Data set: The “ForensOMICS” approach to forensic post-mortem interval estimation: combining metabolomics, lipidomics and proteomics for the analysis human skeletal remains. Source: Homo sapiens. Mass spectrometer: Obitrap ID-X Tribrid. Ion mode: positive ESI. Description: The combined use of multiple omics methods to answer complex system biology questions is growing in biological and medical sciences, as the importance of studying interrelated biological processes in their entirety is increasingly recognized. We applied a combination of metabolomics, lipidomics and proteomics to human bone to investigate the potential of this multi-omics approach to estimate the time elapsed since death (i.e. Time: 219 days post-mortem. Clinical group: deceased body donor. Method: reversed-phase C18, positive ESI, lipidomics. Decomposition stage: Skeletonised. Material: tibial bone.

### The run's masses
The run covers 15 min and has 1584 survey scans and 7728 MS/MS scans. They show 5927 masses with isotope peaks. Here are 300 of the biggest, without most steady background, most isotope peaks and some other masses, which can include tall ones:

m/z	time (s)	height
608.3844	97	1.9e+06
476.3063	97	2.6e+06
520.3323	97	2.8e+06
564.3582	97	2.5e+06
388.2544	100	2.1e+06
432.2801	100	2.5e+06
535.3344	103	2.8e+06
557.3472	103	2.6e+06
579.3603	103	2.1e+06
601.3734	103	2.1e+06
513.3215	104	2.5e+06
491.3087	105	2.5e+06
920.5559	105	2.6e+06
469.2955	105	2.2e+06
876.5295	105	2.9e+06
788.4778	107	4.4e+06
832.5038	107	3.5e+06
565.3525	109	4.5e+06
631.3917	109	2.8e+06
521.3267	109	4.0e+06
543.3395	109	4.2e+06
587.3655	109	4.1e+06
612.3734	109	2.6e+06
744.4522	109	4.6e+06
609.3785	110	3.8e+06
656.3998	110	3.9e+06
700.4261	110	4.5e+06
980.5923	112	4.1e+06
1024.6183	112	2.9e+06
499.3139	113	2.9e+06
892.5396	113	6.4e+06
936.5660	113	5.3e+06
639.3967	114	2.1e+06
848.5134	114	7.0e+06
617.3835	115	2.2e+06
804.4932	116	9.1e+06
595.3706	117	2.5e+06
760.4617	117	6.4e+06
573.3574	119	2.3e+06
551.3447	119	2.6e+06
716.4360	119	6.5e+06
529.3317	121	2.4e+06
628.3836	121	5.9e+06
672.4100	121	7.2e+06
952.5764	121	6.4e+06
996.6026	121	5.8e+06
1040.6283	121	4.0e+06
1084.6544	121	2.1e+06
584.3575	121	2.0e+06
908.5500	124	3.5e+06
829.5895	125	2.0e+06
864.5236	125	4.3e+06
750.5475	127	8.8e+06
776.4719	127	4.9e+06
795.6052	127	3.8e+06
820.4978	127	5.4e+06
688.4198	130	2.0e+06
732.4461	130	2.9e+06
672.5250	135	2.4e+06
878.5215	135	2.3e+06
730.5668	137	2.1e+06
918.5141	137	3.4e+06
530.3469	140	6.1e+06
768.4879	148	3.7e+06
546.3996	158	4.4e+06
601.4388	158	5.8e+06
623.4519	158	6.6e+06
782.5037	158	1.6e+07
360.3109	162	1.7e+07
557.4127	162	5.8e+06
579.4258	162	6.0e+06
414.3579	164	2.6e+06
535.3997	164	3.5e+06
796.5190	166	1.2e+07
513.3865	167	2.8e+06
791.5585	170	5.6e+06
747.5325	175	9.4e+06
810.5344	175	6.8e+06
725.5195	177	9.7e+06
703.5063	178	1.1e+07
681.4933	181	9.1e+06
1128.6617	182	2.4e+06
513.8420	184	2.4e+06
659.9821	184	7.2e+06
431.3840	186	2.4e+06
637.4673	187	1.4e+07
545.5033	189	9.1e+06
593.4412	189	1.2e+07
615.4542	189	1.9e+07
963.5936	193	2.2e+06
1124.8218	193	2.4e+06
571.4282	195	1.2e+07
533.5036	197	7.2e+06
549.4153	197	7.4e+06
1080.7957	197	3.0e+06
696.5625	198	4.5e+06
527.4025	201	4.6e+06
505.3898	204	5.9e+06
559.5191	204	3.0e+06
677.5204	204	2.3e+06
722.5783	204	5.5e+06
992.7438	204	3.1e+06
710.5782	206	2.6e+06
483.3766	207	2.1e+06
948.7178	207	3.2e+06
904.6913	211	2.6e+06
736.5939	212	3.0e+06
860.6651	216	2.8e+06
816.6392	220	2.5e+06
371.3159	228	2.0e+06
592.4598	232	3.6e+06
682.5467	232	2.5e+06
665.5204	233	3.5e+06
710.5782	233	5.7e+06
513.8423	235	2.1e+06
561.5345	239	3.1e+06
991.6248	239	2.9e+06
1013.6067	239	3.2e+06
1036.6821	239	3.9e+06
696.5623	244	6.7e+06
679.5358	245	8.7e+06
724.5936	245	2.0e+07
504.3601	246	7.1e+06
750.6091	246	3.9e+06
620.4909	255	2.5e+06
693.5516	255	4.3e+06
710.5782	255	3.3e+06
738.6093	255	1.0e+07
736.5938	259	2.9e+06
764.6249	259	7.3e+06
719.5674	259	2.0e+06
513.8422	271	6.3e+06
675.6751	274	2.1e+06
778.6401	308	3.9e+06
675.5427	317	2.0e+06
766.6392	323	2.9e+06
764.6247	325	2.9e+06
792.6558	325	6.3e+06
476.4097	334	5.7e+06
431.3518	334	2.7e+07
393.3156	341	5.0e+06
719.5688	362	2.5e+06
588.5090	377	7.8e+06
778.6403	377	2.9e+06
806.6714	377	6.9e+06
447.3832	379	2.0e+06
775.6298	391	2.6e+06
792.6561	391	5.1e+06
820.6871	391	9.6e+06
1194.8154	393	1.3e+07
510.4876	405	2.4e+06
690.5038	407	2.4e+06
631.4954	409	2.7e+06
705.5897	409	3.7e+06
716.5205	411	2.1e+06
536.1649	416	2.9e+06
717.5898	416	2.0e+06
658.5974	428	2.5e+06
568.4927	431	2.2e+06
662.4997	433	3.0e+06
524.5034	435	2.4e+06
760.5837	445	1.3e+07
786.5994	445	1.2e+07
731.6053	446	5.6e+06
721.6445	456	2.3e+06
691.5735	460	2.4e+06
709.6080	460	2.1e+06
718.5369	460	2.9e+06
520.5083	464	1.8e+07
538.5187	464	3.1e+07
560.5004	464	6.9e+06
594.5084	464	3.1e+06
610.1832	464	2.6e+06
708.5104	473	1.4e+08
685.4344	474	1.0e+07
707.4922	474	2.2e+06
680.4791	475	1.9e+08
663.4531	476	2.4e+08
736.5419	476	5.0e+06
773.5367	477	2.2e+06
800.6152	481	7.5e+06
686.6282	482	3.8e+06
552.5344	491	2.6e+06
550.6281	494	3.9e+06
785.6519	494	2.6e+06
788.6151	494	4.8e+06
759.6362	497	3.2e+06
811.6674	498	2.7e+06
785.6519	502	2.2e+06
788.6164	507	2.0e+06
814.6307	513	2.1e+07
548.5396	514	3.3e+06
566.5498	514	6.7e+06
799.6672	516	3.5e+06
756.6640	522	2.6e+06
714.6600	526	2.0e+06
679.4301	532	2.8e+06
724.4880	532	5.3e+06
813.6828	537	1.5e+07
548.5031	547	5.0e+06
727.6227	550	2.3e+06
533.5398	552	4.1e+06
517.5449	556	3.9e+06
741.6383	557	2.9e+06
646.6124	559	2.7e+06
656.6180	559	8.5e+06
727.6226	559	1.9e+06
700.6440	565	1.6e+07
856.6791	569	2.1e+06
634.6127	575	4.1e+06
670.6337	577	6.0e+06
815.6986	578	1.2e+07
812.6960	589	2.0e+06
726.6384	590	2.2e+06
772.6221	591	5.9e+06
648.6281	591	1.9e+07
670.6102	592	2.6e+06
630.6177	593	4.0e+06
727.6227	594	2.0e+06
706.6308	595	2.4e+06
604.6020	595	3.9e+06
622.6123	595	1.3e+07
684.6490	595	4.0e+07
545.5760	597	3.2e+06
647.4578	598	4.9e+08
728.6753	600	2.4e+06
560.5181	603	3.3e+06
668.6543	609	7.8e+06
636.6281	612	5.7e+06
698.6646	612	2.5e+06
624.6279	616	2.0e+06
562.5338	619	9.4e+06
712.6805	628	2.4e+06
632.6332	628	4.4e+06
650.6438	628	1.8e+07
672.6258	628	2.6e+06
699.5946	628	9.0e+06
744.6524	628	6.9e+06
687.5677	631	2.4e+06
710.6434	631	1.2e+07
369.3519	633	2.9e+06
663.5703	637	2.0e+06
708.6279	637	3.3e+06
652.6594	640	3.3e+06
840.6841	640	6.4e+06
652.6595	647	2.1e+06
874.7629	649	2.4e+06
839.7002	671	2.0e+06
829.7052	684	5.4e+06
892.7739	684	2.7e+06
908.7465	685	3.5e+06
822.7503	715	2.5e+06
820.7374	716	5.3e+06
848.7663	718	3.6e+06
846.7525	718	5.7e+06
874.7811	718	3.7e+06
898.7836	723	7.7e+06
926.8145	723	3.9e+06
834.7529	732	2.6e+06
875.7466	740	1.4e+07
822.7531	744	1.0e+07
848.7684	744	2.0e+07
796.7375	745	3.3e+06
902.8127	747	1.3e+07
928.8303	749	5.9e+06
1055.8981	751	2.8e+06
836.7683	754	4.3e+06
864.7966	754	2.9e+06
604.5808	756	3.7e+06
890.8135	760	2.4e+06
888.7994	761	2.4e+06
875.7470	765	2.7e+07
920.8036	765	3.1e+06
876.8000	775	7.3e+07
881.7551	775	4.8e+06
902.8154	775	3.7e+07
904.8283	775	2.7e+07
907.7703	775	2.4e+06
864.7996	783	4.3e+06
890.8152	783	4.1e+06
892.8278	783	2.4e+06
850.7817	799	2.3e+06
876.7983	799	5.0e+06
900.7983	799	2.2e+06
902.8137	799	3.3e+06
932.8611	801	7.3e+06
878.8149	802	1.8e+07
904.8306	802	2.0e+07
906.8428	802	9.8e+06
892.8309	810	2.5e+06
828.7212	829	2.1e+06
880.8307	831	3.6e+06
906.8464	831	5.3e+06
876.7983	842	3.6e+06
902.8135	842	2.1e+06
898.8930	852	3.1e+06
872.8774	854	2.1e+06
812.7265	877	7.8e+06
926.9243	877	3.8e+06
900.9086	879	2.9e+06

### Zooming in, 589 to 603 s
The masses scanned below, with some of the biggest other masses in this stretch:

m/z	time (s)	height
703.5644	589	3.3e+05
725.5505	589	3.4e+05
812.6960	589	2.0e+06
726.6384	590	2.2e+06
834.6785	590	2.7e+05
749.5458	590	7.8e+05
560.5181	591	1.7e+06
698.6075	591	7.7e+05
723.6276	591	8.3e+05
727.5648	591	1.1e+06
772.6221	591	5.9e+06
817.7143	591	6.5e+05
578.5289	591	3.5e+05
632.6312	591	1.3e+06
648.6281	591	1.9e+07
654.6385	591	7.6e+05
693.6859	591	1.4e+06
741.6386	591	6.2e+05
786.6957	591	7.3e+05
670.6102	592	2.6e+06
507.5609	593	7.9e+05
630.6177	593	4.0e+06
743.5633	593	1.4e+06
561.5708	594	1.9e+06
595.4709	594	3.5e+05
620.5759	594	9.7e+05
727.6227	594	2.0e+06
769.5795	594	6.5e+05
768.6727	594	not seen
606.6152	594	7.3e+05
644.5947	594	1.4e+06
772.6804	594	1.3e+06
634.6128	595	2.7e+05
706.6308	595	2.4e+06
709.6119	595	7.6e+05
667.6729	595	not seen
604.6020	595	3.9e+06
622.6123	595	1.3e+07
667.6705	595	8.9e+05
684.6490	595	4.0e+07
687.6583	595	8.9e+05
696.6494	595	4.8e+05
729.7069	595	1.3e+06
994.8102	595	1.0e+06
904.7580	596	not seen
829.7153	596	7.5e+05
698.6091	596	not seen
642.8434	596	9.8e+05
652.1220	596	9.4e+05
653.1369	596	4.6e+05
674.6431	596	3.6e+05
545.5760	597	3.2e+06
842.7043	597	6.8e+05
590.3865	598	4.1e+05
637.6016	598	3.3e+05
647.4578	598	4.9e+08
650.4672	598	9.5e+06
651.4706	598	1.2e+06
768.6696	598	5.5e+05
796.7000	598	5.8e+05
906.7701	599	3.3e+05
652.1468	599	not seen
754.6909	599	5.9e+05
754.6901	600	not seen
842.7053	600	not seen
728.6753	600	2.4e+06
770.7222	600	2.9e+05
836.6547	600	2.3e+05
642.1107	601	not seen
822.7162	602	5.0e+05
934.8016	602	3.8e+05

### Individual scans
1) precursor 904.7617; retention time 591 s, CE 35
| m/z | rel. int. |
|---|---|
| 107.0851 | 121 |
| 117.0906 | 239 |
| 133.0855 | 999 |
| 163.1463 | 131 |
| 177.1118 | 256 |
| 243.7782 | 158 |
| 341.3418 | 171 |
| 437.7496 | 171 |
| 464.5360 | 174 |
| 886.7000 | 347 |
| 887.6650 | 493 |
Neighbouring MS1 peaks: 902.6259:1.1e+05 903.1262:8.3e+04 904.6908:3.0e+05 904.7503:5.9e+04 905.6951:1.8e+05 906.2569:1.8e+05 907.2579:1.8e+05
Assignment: Best ion formula, uncertain: C55H102NO8+. This scan alone may not settle the call.

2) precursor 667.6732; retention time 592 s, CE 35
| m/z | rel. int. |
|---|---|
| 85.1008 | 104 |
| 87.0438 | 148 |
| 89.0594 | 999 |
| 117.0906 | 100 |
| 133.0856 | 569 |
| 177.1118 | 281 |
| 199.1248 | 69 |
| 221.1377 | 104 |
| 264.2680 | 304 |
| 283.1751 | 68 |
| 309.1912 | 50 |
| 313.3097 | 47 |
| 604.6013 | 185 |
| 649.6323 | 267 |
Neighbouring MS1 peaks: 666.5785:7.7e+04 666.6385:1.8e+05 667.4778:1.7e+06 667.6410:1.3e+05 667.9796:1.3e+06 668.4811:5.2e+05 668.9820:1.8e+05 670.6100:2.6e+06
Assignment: A weak lead: Cer 42:1;O2, C42H83NO3, [M+NH4]+. This scan alone may not settle the call.
Annotated peaks:
  85.1008 = C6H13+
  87.0438 = C4H7O2+
  117.0906 = C6H13O2+
  264.2680 = C18H34N+
  313.3097 = C20H41O2+
  604.6013 = C40H78NO2+

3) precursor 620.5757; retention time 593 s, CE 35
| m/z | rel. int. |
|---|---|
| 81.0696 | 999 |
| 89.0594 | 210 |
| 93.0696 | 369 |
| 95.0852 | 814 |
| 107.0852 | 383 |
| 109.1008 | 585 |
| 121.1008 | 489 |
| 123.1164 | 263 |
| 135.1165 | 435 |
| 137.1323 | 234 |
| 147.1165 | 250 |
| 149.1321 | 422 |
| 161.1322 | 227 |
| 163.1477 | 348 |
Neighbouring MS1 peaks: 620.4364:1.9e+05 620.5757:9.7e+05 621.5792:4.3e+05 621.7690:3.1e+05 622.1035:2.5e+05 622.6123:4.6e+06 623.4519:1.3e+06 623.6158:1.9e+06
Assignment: Best ion formula, uncertain: C43H74NO+. Class: Prenol lipids.
Annotated peaks:
  81.0696 = C6H9+
  93.0696 = C7H9+
  95.0852 = C7H11+
  107.0852 = C8H11+
  109.1008 = C8H13+
  121.1008 = C9H13+
  123.1164 = C9H15+
  135.1165 = C10H15+
  137.1323 = C10H17+
  147.1165 = C11H15+
  149.1321 = C11H17+
  161.1322 = C12H17+
  163.1477 = C12H19+

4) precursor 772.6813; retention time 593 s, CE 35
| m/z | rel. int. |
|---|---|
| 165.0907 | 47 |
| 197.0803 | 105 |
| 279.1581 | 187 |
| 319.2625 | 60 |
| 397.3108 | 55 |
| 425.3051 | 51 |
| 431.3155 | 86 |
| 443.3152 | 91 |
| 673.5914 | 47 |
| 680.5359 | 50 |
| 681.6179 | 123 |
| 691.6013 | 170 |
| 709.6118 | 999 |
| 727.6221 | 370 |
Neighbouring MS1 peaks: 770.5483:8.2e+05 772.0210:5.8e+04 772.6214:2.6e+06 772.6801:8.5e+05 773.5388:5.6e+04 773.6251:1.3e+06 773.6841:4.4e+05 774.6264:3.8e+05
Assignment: Best ion formula, uncertain: C49H90NO5+. The spectrum may be mixed.
Annotated peaks:
  165.0907 = C10H13O2+
  197.0803 = C10H13O4+
  279.1581 = C16H23O4+
  319.2625 = C21H35O2+
  431.3155 = C27H43O4+
  673.5914 = C47H77O2+
  681.6179 = C46H81O3+ (C3H9NO2 lost)
  691.6013 = C47H79O3+
  709.6118 = C47H81O4+
  727.6221 = C47H83O5+ (C2H7N lost)

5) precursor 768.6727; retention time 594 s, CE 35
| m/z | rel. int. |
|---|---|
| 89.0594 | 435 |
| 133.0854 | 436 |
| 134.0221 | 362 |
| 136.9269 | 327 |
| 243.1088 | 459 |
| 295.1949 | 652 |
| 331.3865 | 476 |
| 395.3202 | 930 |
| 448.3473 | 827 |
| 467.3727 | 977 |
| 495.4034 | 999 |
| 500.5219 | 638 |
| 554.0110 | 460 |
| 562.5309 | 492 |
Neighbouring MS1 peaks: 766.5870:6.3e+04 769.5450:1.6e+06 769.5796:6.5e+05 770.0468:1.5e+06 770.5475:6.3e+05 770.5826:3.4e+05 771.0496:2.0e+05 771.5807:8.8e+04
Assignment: Ion formula C46H90NO7+; adduct and structure open. This scan alone may not settle the call.

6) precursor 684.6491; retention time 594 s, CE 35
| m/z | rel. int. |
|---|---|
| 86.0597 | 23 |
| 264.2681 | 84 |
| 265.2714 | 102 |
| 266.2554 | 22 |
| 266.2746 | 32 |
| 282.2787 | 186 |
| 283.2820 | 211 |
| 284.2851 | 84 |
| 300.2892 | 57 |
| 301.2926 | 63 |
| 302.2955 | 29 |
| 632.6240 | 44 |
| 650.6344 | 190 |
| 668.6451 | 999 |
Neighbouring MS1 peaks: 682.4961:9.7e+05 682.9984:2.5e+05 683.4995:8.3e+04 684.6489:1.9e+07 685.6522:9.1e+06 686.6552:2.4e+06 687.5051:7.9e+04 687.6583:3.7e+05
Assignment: Best ion formula, uncertain: C42H86NO5+. Some main peaks are unassigned, so the spectrum may be mixed.

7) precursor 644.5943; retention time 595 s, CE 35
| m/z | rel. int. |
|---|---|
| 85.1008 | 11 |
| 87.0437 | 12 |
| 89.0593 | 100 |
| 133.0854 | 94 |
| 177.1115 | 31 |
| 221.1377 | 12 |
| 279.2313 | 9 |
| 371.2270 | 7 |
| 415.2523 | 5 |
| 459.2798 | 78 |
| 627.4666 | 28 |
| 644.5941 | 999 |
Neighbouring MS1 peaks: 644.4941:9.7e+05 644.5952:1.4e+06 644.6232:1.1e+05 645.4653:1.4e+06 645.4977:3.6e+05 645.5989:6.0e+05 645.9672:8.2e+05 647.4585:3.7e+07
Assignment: A weak lead: Cer 40:1;O2, C40H79NO3, [M+Na]+. Another ion of the same compound would help confirm this.
Annotated peaks:
  85.1008 = C6H13+
  87.0437 = C4H7O2+
  279.2313 = C18H31O2+
  644.5941 = C40H79NNaO3+ (precursor)

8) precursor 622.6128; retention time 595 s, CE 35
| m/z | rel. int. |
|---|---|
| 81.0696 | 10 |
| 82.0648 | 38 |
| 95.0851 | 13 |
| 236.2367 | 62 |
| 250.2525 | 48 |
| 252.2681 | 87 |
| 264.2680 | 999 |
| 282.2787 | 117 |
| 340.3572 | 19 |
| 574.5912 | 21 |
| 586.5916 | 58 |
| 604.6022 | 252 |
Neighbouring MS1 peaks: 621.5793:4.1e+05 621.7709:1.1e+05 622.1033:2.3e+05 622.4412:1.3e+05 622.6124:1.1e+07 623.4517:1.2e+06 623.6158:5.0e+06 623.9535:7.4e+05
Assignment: Appears at about the same time as scan 7, and together they fit one molecule, C40H79NO3, as [M+Na]+ there and [M+H]+ here. ceramide; Cer 18:1;O2/22:0; C40H79NO3; [M+H]+. Double-bond positions are not determined.
Annotated peaks:
  236.2367 = C16H30N+
  250.2525 = C17H32N+
  252.2681 = C17H34N+
  264.2680 = C18H34N+
  282.2787 = C18H36NO+
  586.5916 = C40H76NO+ (2 H2O lost)
  604.6022 = C40H78NO2+ (H2O lost)

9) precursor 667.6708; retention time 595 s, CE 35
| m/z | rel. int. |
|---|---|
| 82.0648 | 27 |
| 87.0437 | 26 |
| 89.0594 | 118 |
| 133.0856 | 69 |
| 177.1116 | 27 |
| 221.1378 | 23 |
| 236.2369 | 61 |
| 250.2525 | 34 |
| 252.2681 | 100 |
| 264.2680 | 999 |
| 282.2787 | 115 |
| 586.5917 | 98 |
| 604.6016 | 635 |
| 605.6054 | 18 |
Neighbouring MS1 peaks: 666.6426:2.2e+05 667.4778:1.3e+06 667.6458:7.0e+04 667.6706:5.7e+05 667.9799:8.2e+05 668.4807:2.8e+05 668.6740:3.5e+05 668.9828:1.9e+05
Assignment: A weak lead: Cer 42:1;O2, C42H83NO3, [M+NH4]+. The spectrum may be mixed.
Annotated peaks:
  236.2369 = C16H30N+
  252.2681 = C17H34N+
  264.2680 = C18H34N+
  282.2787 = C18H36NO+
  586.5917 = C40H76NO+
  604.6016 = C40H78NO2+

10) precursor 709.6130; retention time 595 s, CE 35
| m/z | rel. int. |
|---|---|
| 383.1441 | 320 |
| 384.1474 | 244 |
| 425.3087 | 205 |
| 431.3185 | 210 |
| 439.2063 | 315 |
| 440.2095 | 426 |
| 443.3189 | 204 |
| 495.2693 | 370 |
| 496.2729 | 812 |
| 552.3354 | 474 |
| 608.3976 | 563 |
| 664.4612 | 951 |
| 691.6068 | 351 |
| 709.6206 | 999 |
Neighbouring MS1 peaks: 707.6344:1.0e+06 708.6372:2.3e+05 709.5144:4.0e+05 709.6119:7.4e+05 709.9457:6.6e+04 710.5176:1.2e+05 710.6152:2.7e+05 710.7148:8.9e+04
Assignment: No confident formula. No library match.

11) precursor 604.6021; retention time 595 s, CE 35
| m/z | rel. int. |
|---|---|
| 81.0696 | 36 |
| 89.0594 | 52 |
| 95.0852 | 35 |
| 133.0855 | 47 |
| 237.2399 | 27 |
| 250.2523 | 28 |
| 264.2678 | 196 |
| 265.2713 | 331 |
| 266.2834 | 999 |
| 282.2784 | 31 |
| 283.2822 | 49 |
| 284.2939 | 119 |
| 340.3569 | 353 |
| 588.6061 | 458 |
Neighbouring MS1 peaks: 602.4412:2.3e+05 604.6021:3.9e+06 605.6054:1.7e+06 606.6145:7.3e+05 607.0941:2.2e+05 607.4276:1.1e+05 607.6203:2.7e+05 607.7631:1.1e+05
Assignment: Elutes with scan 8, which has this ion among its fragments, so it may be a piece broken off in the ion source. From this scan alone: Probably Cer 40:1;O2, C40H79NO3, as [M+H-H2O]+.
Annotated peaks:
  264.2678 = C18H34N+
  266.2834 = C18H36N+
  284.2939 = C18H38NO+
  340.3569 = C22H46NO+

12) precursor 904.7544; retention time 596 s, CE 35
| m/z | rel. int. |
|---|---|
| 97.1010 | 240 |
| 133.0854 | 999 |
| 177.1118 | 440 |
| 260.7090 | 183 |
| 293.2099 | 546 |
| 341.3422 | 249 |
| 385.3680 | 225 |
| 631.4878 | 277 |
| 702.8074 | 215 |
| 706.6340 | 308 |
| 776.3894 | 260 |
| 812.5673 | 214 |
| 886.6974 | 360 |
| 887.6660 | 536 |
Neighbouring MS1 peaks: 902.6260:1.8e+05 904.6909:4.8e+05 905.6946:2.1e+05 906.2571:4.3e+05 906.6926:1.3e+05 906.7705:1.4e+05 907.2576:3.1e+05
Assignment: Best ion formula, uncertain: C55H102NO8+. This scan alone may not settle the call.
Annotated peaks:
  97.1010 = C7H13+
  293.2099 = C18H29O3+
  385.3680 = C24H49O3+
  706.6340 = C44H84NO5+

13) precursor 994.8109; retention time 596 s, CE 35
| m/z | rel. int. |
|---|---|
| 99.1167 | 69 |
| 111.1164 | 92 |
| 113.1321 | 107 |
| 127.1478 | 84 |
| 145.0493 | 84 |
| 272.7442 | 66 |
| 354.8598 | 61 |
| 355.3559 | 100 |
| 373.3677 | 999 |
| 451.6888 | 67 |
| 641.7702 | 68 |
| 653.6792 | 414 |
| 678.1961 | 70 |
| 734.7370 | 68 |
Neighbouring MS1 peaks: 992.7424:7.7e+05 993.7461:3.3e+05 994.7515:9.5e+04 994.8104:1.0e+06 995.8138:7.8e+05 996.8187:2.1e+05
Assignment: Small ions: 145.0493 C6H9O4+, 127.1478 C9H19+, 113.1321 C8H17+, 111.1164 C8H15+, 99.1167 C7H15+. No confident formula. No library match.

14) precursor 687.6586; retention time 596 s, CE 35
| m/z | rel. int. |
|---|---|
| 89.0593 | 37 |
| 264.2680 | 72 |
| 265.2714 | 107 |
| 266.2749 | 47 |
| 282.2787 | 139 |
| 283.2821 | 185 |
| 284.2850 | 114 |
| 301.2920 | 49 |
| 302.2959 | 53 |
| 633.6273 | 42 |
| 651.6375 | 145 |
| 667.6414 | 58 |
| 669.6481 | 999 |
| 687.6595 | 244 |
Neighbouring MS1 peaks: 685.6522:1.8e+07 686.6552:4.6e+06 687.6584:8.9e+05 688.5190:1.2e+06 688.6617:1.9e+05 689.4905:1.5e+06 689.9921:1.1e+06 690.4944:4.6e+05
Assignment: C41H87N2O5+ fits the precursor's mass; [M+H]+ of C41H86N2O5. Structure not assigned.
Annotated peaks:
  264.2680 = C18H34N+
  282.2787 = C18H36NO+
  633.6273 = C41H81N2O2+ (3 H2O lost)
  651.6375 = C41H83N2O3+ (2 H2O lost)
  669.6481 = C41H85N2O4+ (H2O lost)
  687.6595 = C41H87N2O5+ (precursor)

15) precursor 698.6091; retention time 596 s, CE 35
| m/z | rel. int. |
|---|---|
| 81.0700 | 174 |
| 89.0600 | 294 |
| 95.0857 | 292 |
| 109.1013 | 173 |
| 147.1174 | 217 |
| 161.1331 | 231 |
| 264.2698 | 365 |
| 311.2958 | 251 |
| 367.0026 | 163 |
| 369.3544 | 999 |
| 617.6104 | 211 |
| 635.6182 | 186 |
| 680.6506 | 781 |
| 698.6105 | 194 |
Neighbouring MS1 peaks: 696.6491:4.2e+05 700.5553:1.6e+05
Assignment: Best ion formula, uncertain: C45H80NO4+. This scan alone may not settle the call.

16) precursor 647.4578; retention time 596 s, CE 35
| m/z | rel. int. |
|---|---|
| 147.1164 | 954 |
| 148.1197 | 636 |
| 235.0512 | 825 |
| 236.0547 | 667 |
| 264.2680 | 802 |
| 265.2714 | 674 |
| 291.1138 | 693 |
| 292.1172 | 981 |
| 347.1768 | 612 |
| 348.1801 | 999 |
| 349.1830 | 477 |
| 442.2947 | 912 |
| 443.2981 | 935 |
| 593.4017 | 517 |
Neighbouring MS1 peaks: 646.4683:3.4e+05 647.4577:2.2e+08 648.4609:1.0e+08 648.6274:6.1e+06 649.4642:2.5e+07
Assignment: Best ion formula, uncertain: C42H64O3P+. This spectrum alone may not be enough to confirm it. Some main peaks are unassigned, so the spectrum may be mixed.

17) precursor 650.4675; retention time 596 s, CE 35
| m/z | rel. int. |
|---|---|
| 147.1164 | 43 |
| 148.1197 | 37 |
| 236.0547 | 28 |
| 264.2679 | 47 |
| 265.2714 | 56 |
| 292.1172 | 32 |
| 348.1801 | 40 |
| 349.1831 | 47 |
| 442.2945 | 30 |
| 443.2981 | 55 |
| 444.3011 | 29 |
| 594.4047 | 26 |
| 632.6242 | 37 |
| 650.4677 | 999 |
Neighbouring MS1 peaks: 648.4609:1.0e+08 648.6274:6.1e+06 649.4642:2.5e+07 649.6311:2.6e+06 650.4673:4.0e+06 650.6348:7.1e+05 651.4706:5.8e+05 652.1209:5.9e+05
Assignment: Losses from the precursor: C4H8 to 594.4047. Small ions: 147.1164 C11H15+. No confident formula. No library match.

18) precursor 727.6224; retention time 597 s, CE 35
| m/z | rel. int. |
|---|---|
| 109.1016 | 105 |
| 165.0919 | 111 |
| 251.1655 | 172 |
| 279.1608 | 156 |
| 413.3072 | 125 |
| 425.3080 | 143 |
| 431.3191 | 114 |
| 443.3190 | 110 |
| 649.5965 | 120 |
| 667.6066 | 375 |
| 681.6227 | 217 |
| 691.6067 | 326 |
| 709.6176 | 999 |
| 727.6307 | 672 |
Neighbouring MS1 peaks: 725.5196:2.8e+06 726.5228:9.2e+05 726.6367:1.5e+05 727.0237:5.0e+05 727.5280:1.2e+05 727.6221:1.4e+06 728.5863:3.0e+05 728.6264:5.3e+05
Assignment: No confident formula. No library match.

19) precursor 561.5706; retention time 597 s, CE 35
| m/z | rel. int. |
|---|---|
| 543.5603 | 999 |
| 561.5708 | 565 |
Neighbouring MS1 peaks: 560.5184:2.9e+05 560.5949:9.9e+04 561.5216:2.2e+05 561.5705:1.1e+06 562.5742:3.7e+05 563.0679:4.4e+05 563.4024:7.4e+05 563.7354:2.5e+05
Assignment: Best ion formula, uncertain: C37H73N2O+. This scan alone may not settle the call.
Annotated peaks:
  543.5603 = C37H71N2+ (H2O lost)
  561.5708 = C37H73N2O+ (precursor)

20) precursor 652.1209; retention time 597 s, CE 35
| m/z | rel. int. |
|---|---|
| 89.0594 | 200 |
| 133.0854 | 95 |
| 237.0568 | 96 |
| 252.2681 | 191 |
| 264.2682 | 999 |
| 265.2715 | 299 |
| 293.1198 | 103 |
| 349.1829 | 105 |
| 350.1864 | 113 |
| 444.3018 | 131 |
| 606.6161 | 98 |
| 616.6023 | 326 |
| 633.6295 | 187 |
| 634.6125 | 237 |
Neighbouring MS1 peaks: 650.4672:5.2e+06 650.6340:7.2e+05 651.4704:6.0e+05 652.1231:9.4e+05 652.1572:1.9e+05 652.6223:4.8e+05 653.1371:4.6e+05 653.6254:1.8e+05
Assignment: Reads as multiply charged ion. Another ion of the same compound would help confirm this.

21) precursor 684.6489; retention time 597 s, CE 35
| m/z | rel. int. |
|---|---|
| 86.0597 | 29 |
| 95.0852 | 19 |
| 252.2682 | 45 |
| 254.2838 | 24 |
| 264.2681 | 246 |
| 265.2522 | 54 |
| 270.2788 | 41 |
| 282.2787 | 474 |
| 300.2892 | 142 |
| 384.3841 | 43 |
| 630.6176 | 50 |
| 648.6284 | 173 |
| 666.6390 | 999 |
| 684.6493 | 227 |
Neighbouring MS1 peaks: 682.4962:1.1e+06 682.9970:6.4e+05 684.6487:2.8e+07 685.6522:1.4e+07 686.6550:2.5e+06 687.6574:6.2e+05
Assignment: Ion formula C42H86NO5+; adduct and structure open.
Annotated peaks:
  252.2682 = C17H34N+
  264.2681 = C18H34N+
  265.2522 = C18H33O+
  270.2788 = C17H36NO+
  282.2787 = C18H36NO+
  300.2892 = C18H38NO2+
  630.6176 = C42H80NO2+ (3 H2O lost)
  648.6284 = C42H82NO3+ (2 H2O lost)
  666.6390 = C42H84NO4+ (H2O lost)
  684.6493 = C42H86NO5+ (precursor)

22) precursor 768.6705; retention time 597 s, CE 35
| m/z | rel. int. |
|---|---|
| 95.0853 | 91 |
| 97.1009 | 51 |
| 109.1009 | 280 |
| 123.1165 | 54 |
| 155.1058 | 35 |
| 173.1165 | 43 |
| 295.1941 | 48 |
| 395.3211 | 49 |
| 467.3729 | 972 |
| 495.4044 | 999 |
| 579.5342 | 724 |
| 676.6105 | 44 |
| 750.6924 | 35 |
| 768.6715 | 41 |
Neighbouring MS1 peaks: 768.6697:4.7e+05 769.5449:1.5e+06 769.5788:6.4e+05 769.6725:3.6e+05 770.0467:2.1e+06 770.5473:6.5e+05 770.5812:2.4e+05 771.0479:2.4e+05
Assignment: Best ion formula, uncertain: C46H90NO7+.
Annotated peaks:
  95.0853 = C7H11+
  97.1009 = C7H13+
  109.1009 = C8H13+
  123.1165 = C9H15+
  173.1165 = C9H17O3+
  467.3729 = C28H51O5+
  495.4044 = C30H55O5+
  579.5342 = C37H71O4+
  768.6715 = C46H90NO7+ (precursor)

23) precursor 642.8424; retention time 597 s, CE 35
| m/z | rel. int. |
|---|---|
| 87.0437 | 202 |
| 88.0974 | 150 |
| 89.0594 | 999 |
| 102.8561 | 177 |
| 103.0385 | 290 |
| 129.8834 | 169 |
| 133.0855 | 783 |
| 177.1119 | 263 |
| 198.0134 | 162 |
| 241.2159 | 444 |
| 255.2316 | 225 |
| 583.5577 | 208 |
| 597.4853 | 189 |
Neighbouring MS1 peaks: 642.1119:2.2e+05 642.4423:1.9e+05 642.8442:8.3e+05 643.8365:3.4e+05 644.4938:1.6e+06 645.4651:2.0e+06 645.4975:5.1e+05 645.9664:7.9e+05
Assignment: Small ions: 103.0385 C4H7O3+, 89.0594 C4H9O2+, 87.0437 C4H7O2+. Possible markers: 89.0594 (polyethylene glycol unit). No confident formula. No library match.

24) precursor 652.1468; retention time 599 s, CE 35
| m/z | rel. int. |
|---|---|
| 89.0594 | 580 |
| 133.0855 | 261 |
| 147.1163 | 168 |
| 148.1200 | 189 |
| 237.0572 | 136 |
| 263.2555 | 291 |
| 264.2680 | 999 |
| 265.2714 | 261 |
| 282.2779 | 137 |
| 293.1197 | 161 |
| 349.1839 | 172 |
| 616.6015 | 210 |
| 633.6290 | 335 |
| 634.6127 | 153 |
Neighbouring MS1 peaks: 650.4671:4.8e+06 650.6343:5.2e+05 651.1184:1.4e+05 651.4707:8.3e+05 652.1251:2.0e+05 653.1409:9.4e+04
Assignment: Small ions: 147.1163 C11H15+, 89.0594 C4H9O2+. Possible markers: 89.0594 (polyethylene glycol unit). No confident formula. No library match.

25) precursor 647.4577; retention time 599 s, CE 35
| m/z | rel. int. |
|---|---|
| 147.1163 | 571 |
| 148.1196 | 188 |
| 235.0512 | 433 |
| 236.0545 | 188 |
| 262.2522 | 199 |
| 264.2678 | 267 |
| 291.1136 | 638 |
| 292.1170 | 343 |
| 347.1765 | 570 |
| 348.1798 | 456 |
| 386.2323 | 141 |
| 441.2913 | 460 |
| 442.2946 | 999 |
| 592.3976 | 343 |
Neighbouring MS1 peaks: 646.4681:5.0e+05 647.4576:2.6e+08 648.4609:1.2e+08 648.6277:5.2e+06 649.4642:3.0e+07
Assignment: Best ion formula, uncertain: C42H64O3P+. Some main peaks are unassigned, so the spectrum may be mixed.

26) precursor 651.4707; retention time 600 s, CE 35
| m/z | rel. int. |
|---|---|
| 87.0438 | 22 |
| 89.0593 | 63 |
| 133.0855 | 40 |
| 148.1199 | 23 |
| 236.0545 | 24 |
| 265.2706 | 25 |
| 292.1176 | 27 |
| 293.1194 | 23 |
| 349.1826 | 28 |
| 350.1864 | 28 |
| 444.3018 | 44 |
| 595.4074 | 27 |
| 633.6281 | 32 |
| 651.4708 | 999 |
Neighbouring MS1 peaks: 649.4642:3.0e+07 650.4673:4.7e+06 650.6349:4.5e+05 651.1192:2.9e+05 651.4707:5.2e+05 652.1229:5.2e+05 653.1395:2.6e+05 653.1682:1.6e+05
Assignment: Losses from the precursor: C4H8 to 595.4074. Small ions: 89.0593 C4H9O2+, 87.0438 C4H7O2+. Possible markers: 89.0593 (polyethylene glycol unit). No confident formula. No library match.

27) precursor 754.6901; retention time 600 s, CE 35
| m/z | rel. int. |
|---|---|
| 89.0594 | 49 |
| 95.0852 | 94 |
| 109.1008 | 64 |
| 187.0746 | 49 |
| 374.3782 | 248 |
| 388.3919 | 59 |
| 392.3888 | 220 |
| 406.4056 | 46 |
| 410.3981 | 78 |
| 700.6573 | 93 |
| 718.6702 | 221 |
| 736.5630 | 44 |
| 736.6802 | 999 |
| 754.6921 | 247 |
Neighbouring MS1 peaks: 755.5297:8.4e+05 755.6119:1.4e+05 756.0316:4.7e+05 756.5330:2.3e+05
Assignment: A weak lead: Cer 46:1;O5, C46H91NO6, [M+H]+.
Annotated peaks:
  95.0852 = C7H11+
  109.1008 = C8H13+
  187.0746 = C12H11O2+
  374.3782 = C26H48N+
  388.3919 = C27H50N+
  392.3888 = C26H50NO+
  410.3981 = C26H52NO2+
  700.6573 = C46H86NO3+ (3 H2O lost)
  718.6702 = C46H88NO4+ (2 H2O lost)
  736.6802 = C46H90NO5+ (H2O lost)
  754.6921 = C46H92NO6+ (precursor)

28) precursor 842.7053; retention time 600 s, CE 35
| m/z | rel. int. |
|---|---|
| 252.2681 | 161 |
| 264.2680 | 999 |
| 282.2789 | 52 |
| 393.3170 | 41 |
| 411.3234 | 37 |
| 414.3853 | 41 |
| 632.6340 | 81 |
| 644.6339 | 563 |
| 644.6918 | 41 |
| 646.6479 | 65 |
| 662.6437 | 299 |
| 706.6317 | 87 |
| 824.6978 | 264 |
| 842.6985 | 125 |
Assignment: [M+H]+ of HexCer 43:1;O3, C49H95NO9.
Annotated peaks:
  252.2681 = C17H34N+
  264.2680 = C18H34N+
  282.2789 = C18H36NO+
  632.6340 = C42H82NO2+
  644.6339 = C43H82NO2+
  646.6479 = C43H84NO2+
  662.6437 = C43H84NO3+
  706.6317 = C44H84NO5+
  824.6978 = C49H94NO8+ (H2O lost)
  842.6985 = C49H96NO9+ (precursor)

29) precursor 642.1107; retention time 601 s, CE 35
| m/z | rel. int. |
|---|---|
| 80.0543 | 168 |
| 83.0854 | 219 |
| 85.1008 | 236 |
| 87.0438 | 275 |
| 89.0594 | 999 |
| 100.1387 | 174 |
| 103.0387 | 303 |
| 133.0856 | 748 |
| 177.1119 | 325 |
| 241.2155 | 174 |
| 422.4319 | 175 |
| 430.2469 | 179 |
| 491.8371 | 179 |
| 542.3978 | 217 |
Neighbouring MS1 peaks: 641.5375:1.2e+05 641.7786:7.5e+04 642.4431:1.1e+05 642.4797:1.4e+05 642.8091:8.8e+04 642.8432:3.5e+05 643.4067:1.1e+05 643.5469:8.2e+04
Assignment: Small ions: 103.0387 C4H7O3+, 89.0594 C4H9O2+, 87.0438 C4H7O2+, 85.1008 C6H13+, 83.0854 C6H11+. Possible markers: 89.0594 (polyethylene glycol unit). Candidate ion formulas, none certain: C20H29NNaO21+, score 0.24. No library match.

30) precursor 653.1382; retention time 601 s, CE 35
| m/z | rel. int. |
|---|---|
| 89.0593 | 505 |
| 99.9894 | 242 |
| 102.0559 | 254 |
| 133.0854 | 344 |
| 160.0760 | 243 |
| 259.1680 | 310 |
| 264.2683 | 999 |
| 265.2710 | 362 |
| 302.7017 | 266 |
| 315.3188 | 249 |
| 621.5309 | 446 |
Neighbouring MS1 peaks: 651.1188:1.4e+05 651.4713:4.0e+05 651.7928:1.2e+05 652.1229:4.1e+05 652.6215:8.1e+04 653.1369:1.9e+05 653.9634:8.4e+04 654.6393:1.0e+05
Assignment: Small ions: 89.0593 C4H9O2+. Possible markers: 89.0593 (polyethylene glycol unit). No confident formula. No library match.

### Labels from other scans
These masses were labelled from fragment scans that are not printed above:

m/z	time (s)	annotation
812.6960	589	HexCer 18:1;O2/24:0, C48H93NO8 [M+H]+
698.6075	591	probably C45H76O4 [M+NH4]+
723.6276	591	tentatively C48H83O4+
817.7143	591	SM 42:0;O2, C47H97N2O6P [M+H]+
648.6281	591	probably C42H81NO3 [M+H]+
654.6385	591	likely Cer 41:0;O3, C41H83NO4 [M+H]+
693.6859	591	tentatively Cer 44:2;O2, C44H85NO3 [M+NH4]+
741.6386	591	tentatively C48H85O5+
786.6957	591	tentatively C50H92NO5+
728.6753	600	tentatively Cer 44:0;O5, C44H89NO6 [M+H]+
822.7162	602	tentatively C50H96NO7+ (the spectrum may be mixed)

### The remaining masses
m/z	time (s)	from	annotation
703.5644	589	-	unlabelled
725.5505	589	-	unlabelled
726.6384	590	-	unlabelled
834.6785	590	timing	probably [M+Na]+ of the molecule that gives 812.6960 (HexCer 18:1;O2/24:0)
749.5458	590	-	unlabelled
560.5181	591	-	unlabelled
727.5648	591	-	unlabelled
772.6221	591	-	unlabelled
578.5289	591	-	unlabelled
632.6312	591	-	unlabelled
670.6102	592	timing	probably [M+Na]+ of the molecule that gives 648.6281 (C42H81NO3)
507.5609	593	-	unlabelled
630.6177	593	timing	probably [M+H-H2O]+ of the molecule that gives 648.6281 (C42H81NO3)
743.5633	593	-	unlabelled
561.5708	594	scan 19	tentatively C37H73N2O+
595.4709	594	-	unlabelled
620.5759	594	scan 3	tentatively C43H74NO+
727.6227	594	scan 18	unlabelled
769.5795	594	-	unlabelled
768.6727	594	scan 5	probably C46H90NO7+ (not in the survey scan, so doubtful)
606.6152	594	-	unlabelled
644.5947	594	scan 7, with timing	probably [M+Na]+ of the molecule that gives 622.6123 (Cer 18:1;O2/22:0)
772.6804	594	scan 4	tentatively C49H90NO5+ (the spectrum may be mixed)
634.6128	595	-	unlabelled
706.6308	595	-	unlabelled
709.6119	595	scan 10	unlabelled
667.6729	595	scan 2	tentatively Cer 42:1;O2, C42H83NO3 [M+NH4]+ (not in the survey scan, so doubtful)
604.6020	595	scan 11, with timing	likely Cer 40:1;O2, C40H79NO3 [M+H-H2O]+, though it may just be an in-source fragment of the molecule that gives 622.6123 (Cer 18:1;O2/22:0)
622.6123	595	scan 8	Cer 18:1;O2/22:0, C40H79NO3 [M+H]+
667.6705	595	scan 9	tentatively Cer 42:1;O2, C42H83NO3 [M+NH4]+ (the spectrum may be mixed)
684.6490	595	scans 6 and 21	tentatively C42H86NO5+ (the spectrum may be mixed)
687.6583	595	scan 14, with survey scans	probably an isotope peak of 684.6490, and not the ion that its scan alone suggests
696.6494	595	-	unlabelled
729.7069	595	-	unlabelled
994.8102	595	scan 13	unlabelled
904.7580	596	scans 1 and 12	tentatively C55H102NO8+ (not in the survey scan, so doubtful)
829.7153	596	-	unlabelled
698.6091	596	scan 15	tentatively C45H80NO4+ (not in the survey scan, so doubtful)
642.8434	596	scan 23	unlabelled
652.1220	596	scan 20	probably a multiply charged ion
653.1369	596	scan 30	unlabelled
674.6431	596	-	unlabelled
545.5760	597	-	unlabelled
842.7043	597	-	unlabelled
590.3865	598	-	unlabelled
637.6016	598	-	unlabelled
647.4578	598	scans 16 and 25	tentatively C42H64O3P+ (the spectrum may be mixed)
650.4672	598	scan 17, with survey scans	probably an isotope peak of 647.4578
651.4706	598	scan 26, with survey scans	probably an isotope peak of 647.4578
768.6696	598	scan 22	tentatively C46H90NO7+
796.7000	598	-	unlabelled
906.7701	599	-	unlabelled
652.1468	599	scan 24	unlabelled
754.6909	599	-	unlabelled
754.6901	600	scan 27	tentatively Cer 46:1;O5, C46H91NO6 [M+H]+ (not in the survey scan, so doubtful)
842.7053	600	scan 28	HexCer 43:1;O3, C49H95NO9 [M+H]+ (not in the survey scan, so doubtful)
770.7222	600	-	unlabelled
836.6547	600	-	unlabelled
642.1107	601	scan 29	unlabelled
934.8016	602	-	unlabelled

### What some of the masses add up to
- At 589 s, 2 masses probably come from one molecule, HexCer 18:1;O2/24:0 (C48H93NO8): 812.6960 [M+H]+ and 834.6785 [M+Na]+.
- At 591 s, 3 masses probably come from one molecule, C42H81NO3: 648.6281 [M+H]+, 670.6102 [M+Na]+ and 630.6177 [M+H-H2O]+.
- At 595 s, 2 masses probably come from one molecule, Cer 18:1;O2/22:0 (C40H79NO3): 622.6123 [M+H]+ and 644.5947 [M+Na]+.